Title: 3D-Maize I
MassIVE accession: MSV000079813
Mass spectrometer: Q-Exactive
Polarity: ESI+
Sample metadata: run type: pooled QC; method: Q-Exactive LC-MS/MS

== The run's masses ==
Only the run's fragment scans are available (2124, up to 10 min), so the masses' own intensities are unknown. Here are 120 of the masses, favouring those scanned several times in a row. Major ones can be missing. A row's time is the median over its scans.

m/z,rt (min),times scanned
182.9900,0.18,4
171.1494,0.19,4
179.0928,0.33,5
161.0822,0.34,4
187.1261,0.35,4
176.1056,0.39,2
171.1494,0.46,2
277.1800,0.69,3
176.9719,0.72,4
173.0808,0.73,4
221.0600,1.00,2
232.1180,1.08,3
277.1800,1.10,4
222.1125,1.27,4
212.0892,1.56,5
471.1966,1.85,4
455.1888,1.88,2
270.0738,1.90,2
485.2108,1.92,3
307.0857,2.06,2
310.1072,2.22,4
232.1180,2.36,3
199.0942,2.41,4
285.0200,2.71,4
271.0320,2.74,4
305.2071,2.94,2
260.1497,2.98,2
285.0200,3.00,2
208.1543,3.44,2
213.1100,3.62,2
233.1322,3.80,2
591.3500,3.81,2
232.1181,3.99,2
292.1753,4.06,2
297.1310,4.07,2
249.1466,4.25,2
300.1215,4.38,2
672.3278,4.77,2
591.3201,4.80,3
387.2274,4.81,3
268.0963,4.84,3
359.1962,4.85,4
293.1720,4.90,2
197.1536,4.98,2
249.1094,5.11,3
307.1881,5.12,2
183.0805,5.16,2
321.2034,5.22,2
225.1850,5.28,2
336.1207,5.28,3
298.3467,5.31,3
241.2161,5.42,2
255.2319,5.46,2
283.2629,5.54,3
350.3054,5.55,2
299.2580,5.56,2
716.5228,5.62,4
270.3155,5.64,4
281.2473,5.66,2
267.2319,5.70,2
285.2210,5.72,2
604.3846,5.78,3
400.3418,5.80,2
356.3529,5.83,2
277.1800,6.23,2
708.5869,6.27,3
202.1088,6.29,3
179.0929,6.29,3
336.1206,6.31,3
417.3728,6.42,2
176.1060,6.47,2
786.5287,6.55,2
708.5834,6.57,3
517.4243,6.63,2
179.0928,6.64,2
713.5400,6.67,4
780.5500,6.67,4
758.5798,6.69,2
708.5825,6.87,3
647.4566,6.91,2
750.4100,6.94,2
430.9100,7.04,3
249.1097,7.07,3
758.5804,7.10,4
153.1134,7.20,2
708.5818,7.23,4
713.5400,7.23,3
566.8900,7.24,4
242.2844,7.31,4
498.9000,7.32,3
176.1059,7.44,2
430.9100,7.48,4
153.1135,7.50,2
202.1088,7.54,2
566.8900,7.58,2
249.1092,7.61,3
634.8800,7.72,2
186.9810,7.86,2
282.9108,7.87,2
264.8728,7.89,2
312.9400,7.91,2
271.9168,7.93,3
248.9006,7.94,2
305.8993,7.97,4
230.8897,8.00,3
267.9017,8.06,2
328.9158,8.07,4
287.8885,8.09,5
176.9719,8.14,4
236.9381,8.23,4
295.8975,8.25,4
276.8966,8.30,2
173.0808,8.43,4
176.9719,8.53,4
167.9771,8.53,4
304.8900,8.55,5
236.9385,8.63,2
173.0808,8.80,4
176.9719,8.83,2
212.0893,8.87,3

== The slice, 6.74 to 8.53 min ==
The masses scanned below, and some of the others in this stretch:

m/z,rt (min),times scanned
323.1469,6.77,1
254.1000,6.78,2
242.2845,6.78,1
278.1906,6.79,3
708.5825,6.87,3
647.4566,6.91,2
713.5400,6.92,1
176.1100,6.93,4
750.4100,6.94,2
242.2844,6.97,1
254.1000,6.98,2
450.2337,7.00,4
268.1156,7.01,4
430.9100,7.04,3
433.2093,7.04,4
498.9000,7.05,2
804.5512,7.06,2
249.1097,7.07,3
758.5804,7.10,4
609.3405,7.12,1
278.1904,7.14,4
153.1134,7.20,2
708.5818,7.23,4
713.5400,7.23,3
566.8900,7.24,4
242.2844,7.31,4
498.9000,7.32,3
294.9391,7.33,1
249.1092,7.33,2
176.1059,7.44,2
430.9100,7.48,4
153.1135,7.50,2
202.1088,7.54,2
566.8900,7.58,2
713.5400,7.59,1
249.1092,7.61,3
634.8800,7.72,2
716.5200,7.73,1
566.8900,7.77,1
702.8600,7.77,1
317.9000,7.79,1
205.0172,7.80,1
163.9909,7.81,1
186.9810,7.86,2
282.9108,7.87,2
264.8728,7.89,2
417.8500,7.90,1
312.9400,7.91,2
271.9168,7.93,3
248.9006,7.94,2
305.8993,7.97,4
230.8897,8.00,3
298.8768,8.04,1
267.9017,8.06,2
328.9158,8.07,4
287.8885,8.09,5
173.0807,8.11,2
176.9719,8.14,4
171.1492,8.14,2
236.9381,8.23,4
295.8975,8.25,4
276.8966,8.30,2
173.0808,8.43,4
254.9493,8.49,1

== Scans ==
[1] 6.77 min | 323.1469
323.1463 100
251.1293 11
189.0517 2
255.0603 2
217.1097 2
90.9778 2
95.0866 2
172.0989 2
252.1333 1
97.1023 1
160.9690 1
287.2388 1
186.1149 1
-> Ion formula probably C15H24NaO6+. This scan alone may not settle the call.

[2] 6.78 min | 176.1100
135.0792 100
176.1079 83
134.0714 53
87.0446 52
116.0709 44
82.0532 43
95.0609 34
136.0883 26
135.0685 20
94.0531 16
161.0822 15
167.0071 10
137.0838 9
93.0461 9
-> Ion C11H14NO+, likely [M+H]+ of C11H13NO; structure open.

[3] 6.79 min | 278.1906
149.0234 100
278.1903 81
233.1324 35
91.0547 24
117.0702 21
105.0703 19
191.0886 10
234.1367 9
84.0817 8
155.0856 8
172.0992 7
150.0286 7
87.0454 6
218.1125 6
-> Ion formula C20H24N+; adduct and structure open.

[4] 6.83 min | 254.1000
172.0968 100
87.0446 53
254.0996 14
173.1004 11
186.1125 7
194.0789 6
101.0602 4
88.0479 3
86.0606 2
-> [M+Na]+ of C10H17NO5; best candidate, uncertain: 2-[acetyl(2-acetyloxyethyl)amino]ethyl acetate, CC(=O)OCCN(CCOC(C)=O)C(C)=O. (p = 0.65). Class: Carboxylic acids and derivatives.
Assigned peaks:
87.0446 = C4H7O2+
101.0602 = C5H9O2+
172.0968 = C8H14NO3+ (C2H3NaO2 lost)
186.1125 = C9H16NO3+ (CHNaO2 lost)
194.0789 = C8H13NNaO3+ (C2H4O2 lost)
254.0996 = precursor
Possible structures for C10H17NO5 [M+Na]+ (probability):
65% 2-[acetyl(2-acetyloxyethyl)amino]ethyl acetate, CC(=O)OCCN(CCOC(C)=O)C(C)=O
35% none of these

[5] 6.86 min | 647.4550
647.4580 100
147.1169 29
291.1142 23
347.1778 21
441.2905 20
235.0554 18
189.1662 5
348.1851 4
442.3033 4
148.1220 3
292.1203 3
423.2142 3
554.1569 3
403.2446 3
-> [M+H]+ of C42H63O3P; best candidate, uncertain: Irgafos 168, CC(C)(C)c1ccc(OP(Oc2ccc(C(C)(C)C)cc2C(C)(C)C)Oc2ccc(C(C)(C)C)cc2C(C)(C)C)c(C(C)(C)C)c1. (p = 0.60). Class: Benzene and substituted derivatives.
Assigned peaks:
147.1169 = C11H15+
291.1142 = C16H20O3P+
347.1778 = C20H28O3P+
348.1851 = C20H29O3P+•
647.4580 = precursor
Possible structures for C42H63O3P [M+H]+ (probability):
60% Irgafos 168, CC(C)(C)c1ccc(OP(Oc2ccc(C(C)(C)C)cc2C(C)(C)C)Oc2ccc(C(C)(C)C)cc2C(C)(C)C)c(C(C)(C)C)c1
4% tris(3,5-ditert-butylphenyl) phosphite, CC(C)(C)c1cc(OP(Oc2cc(C(C)(C)C)cc(C(C)(C)C)c2)Oc2cc(C(C)(C)C)cc(C(C)(C)C)c2)cc(C(C)(C)C)c1
36% none of these

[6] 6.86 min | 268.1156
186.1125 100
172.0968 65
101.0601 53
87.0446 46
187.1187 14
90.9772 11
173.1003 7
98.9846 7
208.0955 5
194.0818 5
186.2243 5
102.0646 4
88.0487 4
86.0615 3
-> Ion C11H19NNaO5+, likely [M+Na]+ of C11H19NO5; structure open. (p = 0.85). Class: Carboxylic acids and derivatives. This ion alone may not settle the call.
Assigned peaks:
87.0446 = C4H7O2+
101.0601 = C5H9O2+
172.0968 = C8H14NO3+ (C3H5NaO2 lost)
186.1125 = C9H16NO3+ (C2H3NaO2 lost)
194.0818 = C10H12NO3+
208.0955 = C9H15NNaO3+ (C2H4O2 lost)

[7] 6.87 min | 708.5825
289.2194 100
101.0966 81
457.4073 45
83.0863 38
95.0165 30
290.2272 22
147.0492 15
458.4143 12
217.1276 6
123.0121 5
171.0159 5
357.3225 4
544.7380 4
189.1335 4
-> Small ions: 101.0966 C6H13O+, 83.0863 C6H11+.

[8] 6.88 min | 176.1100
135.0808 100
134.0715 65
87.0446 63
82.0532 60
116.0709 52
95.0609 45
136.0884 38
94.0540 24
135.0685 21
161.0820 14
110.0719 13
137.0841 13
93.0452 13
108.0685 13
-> Unassigned.

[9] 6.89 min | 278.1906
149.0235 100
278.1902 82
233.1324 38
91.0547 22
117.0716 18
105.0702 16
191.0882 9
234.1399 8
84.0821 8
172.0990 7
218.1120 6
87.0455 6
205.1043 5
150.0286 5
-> Ion formula C20H24N+; adduct and structure open.

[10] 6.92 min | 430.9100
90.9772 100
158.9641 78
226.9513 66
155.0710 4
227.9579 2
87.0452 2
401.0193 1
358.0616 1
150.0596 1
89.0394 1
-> Likely salt cluster ion. (p = 0.80)

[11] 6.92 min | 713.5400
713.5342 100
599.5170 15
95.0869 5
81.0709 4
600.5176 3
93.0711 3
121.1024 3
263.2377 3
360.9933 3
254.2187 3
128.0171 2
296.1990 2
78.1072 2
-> Small ions: 121.1024 C9H13+, 81.0709 C6H9+.

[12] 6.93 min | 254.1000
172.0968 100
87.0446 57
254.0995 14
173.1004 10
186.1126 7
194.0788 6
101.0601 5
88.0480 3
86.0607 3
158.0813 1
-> [M+Na]+ of C10H17NO5; best candidate, uncertain: 2-[acetyl(2-acetyloxyethyl)amino]ethyl acetate, CC(=O)OCCN(CCOC(C)=O)C(C)=O. (p = 0.65). Class: Carboxylic acids and derivatives.
Assigned peaks:
87.0446 = C4H7O2+
101.0601 = C5H9O2+
172.0968 = C8H14NO3+ (C2H3NaO2 lost)
186.1126 = C9H16NO3+ (CHNaO2 lost)
194.0788 = C8H13NNaO3+ (C2H4O2 lost)
254.0995 = precursor
Possible structures for C10H17NO5 [M+Na]+ (probability):
65% 2-[acetyl(2-acetyloxyethyl)amino]ethyl acetate, CC(=O)OCCN(CCOC(C)=O)C(C)=O
35% none of these

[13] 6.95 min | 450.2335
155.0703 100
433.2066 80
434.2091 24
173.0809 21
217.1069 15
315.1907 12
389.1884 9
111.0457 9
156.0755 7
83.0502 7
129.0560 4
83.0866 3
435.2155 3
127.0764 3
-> [M+NH4]+ of C20H32O10, probably 1,4,7,14,17,20-hexaoxacyclohexacosane-8,13,21,26-tetrone, O=C1CCCCC(=O)OCCOCCOC(=O)CCCCC(=O)OCCOCCO1. (p = 0.73). Class: Carboxylic acids and derivatives.
Assigned peaks:
83.0502 = C5H7O+
155.0703 = C8H11O3+
173.0809 = C8H13O4+
217.1069 = C10H17O5+
433.2066 = C20H33O10+ (NH3 lost)
Possible structures for C20H32O10 [M+NH4]+ (probability):
73% 1,4,7,14,17,20-hexaoxacyclohexacosane-8,13,21,26-tetrone, O=C1CCCCC(=O)OCCOCCOC(=O)CCCCC(=O)OCCOCCO1
27% none of these

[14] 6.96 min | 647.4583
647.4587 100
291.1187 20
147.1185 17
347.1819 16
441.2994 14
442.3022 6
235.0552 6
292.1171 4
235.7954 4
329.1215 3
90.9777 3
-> Ion C42H64O3P+, likely [M+H]+ of C42H63O3P; structure open. (p = 0.92). Class: Benzene and substituted derivatives. This scan alone may not settle the call.
Assigned peaks:
291.1187 = C23H15+
347.1819 = C27H23+
647.4587 = precursor
Possible structures for C42H63O3P [M+H]+ (probability):
24% Irgafos 168, CC(C)(C)c1ccc(OP(Oc2ccc(C(C)(C)C)cc2C(C)(C)C)Oc2ccc(C(C)(C)C)cc2C(C)(C)C)c(C(C)(C)C)c1
5% tris(3,5-ditert-butylphenyl) phosphite, CC(C)(C)c1cc(OP(Oc2cc(C(C)(C)C)cc(C(C)(C)C)c2)Oc2cc(C(C)(C)C)cc(C(C)(C)C)c2)cc(C(C)(C)C)c1
71% none of these

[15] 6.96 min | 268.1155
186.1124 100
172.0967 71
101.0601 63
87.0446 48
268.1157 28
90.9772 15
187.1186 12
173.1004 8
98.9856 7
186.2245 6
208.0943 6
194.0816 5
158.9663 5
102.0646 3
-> Ion C11H19NNaO5+, likely [M+Na]+ of C11H19NO5; structure open. (p = 0.79). Class: Carboxylic acids and derivatives. This ion alone may not settle the call.
Assigned peaks:
87.0446 = C4H7O2+
101.0601 = C5H9O2+
172.0967 = C8H14NO3+ (C3H5NaO2 lost)
186.1124 = C9H16NO3+ (C2H3NaO2 lost)
194.0816 = C10H12NO3+
208.0943 = C9H15NNaO3+ (C2H4O2 lost)
268.1157 = precursor

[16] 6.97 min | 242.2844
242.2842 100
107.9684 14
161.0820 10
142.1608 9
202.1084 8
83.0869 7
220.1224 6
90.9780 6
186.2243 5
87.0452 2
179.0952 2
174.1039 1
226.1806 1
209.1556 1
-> Ion formula probably C16H36N+.

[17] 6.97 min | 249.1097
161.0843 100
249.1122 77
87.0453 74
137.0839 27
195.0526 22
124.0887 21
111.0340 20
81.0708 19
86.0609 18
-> Small ions: 86.0609 C4H8NO+, 81.0708 C6H9+.

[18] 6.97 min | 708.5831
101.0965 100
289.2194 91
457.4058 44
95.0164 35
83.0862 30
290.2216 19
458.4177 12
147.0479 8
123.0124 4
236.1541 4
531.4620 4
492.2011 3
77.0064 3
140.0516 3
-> Small ions: 101.0965 C6H13O+, 83.0862 C6H11+.

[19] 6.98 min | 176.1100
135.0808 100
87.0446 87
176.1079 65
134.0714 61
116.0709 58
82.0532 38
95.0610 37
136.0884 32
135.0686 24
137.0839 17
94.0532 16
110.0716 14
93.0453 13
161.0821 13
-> Ion formula probably C11H14NO+.

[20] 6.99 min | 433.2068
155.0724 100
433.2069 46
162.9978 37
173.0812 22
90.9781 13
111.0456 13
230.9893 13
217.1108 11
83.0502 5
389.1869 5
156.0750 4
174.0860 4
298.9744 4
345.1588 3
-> Ion formula C20H33O10+; adduct and structure open. This scan alone may not settle the call. Some main peaks are unassigned, so the spectrum may be mixed.

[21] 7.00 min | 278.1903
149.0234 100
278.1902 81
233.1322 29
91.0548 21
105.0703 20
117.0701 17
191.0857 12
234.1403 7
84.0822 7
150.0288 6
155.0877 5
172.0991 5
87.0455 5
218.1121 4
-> Ion formula C20H24N+; adduct and structure open.

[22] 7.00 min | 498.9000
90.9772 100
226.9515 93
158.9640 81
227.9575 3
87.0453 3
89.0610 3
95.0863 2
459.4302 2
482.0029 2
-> Likely salt cluster ion. (p = 0.96)

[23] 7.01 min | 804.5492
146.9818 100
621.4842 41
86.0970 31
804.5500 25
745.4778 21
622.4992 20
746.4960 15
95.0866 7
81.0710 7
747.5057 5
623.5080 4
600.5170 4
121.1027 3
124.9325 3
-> A weak lead: PC 36:4, C44H80NO8P, [M+Na]+. (p = 0.57).
Assigned peaks:
81.0710 = C6H9+
86.0970 = C5H12N+
95.0866 = C7H11+
146.9818 = C2H5NaO4P+
623.5080 = C41H67O4+
745.4778 = C41H71NaO8P+ (C3H9N lost)
804.5500 = precursor

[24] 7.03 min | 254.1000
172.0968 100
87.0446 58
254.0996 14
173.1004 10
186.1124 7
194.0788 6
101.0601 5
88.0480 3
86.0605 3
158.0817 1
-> [M+Na]+ of C10H17NO5; best candidate, uncertain: 2-[acetyl(2-acetyloxyethyl)amino]ethyl acetate, CC(=O)OCCN(CCOC(C)=O)C(C)=O. (p = 0.65). Class: Carboxylic acids and derivatives.
Assigned peaks:
87.0446 = C4H7O2+
101.0601 = C5H9O2+
172.0968 = C8H14NO3+ (C2H3NaO2 lost)
186.1124 = C9H16NO3+ (CHNaO2 lost)
194.0788 = C8H13NNaO3+ (C2H4O2 lost)
254.0996 = precursor
Possible structures for C10H17NO5 [M+Na]+ (probability):
65% 2-[acetyl(2-acetyloxyethyl)amino]ethyl acetate, CC(=O)OCCN(CCOC(C)=O)C(C)=O
35% none of these

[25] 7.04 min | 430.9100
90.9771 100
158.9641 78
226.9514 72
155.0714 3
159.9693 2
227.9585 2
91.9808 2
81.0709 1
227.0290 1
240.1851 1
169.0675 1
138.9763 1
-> Likely salt cluster ion. (p = 0.80)

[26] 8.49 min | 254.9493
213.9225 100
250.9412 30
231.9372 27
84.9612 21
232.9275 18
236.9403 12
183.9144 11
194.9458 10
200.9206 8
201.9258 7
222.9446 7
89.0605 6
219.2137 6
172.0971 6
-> Likely inorganic or metal-containing ion. (p = 0.80)

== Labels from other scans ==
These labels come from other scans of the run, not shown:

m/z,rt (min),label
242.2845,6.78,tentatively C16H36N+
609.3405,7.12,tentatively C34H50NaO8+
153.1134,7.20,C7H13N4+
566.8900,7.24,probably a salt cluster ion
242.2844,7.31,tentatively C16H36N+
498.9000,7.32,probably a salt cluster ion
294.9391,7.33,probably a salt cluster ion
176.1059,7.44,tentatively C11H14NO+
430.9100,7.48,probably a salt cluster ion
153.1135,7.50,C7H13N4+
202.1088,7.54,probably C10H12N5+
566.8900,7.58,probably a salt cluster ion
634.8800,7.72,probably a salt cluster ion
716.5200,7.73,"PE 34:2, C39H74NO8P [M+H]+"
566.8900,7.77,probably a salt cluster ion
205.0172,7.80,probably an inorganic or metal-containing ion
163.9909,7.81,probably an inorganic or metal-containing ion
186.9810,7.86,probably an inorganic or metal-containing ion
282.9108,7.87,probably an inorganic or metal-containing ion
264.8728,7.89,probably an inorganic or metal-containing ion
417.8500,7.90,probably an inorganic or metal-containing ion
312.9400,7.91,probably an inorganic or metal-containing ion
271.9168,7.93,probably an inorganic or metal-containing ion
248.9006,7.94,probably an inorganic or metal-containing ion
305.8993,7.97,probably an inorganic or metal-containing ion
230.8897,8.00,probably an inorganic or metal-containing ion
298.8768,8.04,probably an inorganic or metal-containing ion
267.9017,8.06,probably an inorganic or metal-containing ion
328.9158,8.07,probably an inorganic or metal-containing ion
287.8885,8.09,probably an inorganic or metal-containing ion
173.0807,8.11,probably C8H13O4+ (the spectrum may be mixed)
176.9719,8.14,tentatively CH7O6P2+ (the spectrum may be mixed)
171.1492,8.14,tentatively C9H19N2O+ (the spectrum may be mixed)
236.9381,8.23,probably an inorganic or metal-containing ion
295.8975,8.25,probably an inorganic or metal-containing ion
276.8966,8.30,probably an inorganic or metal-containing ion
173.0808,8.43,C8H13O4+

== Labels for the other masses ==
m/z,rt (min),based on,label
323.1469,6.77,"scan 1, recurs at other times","tentatively C15H24NaO6+ (perhaps background, or a peak's tail)"
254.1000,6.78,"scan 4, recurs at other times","tentatively 2-[acetyl(2-acetyloxyethyl)amino]ethyl acetate, C10H17NO5 [M+Na]+, usually a lab contaminant (perhaps background, or a peak's tail)"
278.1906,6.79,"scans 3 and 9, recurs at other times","probably C20H24N+ (perhaps background, or a peak's tail)"
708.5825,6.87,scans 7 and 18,not assigned
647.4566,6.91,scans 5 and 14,"tentatively Irgafos 168, C42H63O3P [M+H]+, usually a lab contaminant"
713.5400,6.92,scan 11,not assigned
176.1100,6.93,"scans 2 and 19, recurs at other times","probably C11H13NO [M+H]+ (perhaps background, or a peak's tail)"
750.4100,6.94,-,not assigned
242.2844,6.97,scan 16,tentatively C16H36N+
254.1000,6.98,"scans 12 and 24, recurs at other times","tentatively 2-[acetyl(2-acetyloxyethyl)amino]ethyl acetate, C10H17NO5 [M+Na]+, usually a lab contaminant (perhaps background, or a peak's tail)"
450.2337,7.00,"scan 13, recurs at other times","likely 1,4,7,14,17,20-hexaoxacyclohexacosane-8,13,21,26-tetrone, C20H32O10 [M+NH4]+, usually a lab contaminant (perhaps background, or a peak's tail)"
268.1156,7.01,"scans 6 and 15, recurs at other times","probably C11H19NO5 [M+Na]+ (perhaps background, or a peak's tail)"
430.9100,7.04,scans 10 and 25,probably a salt cluster ion
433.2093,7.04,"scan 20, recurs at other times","probably C20H33O10+ (the spectrum may be mixed) (perhaps background, or a peak's tail)"
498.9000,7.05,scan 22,probably a salt cluster ion
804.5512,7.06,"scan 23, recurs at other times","tentatively PC 36:4, C44H80NO8P [M+Na]+ (perhaps background, or a peak's tail)"
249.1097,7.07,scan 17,not assigned
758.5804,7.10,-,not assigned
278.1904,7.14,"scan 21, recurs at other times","probably C20H24N+ (perhaps background, or a peak's tail)"
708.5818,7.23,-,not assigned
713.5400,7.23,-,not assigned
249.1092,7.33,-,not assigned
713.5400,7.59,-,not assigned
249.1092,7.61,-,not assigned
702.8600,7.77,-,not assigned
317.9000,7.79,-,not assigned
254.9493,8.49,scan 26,probably an inorganic or metal-containing ion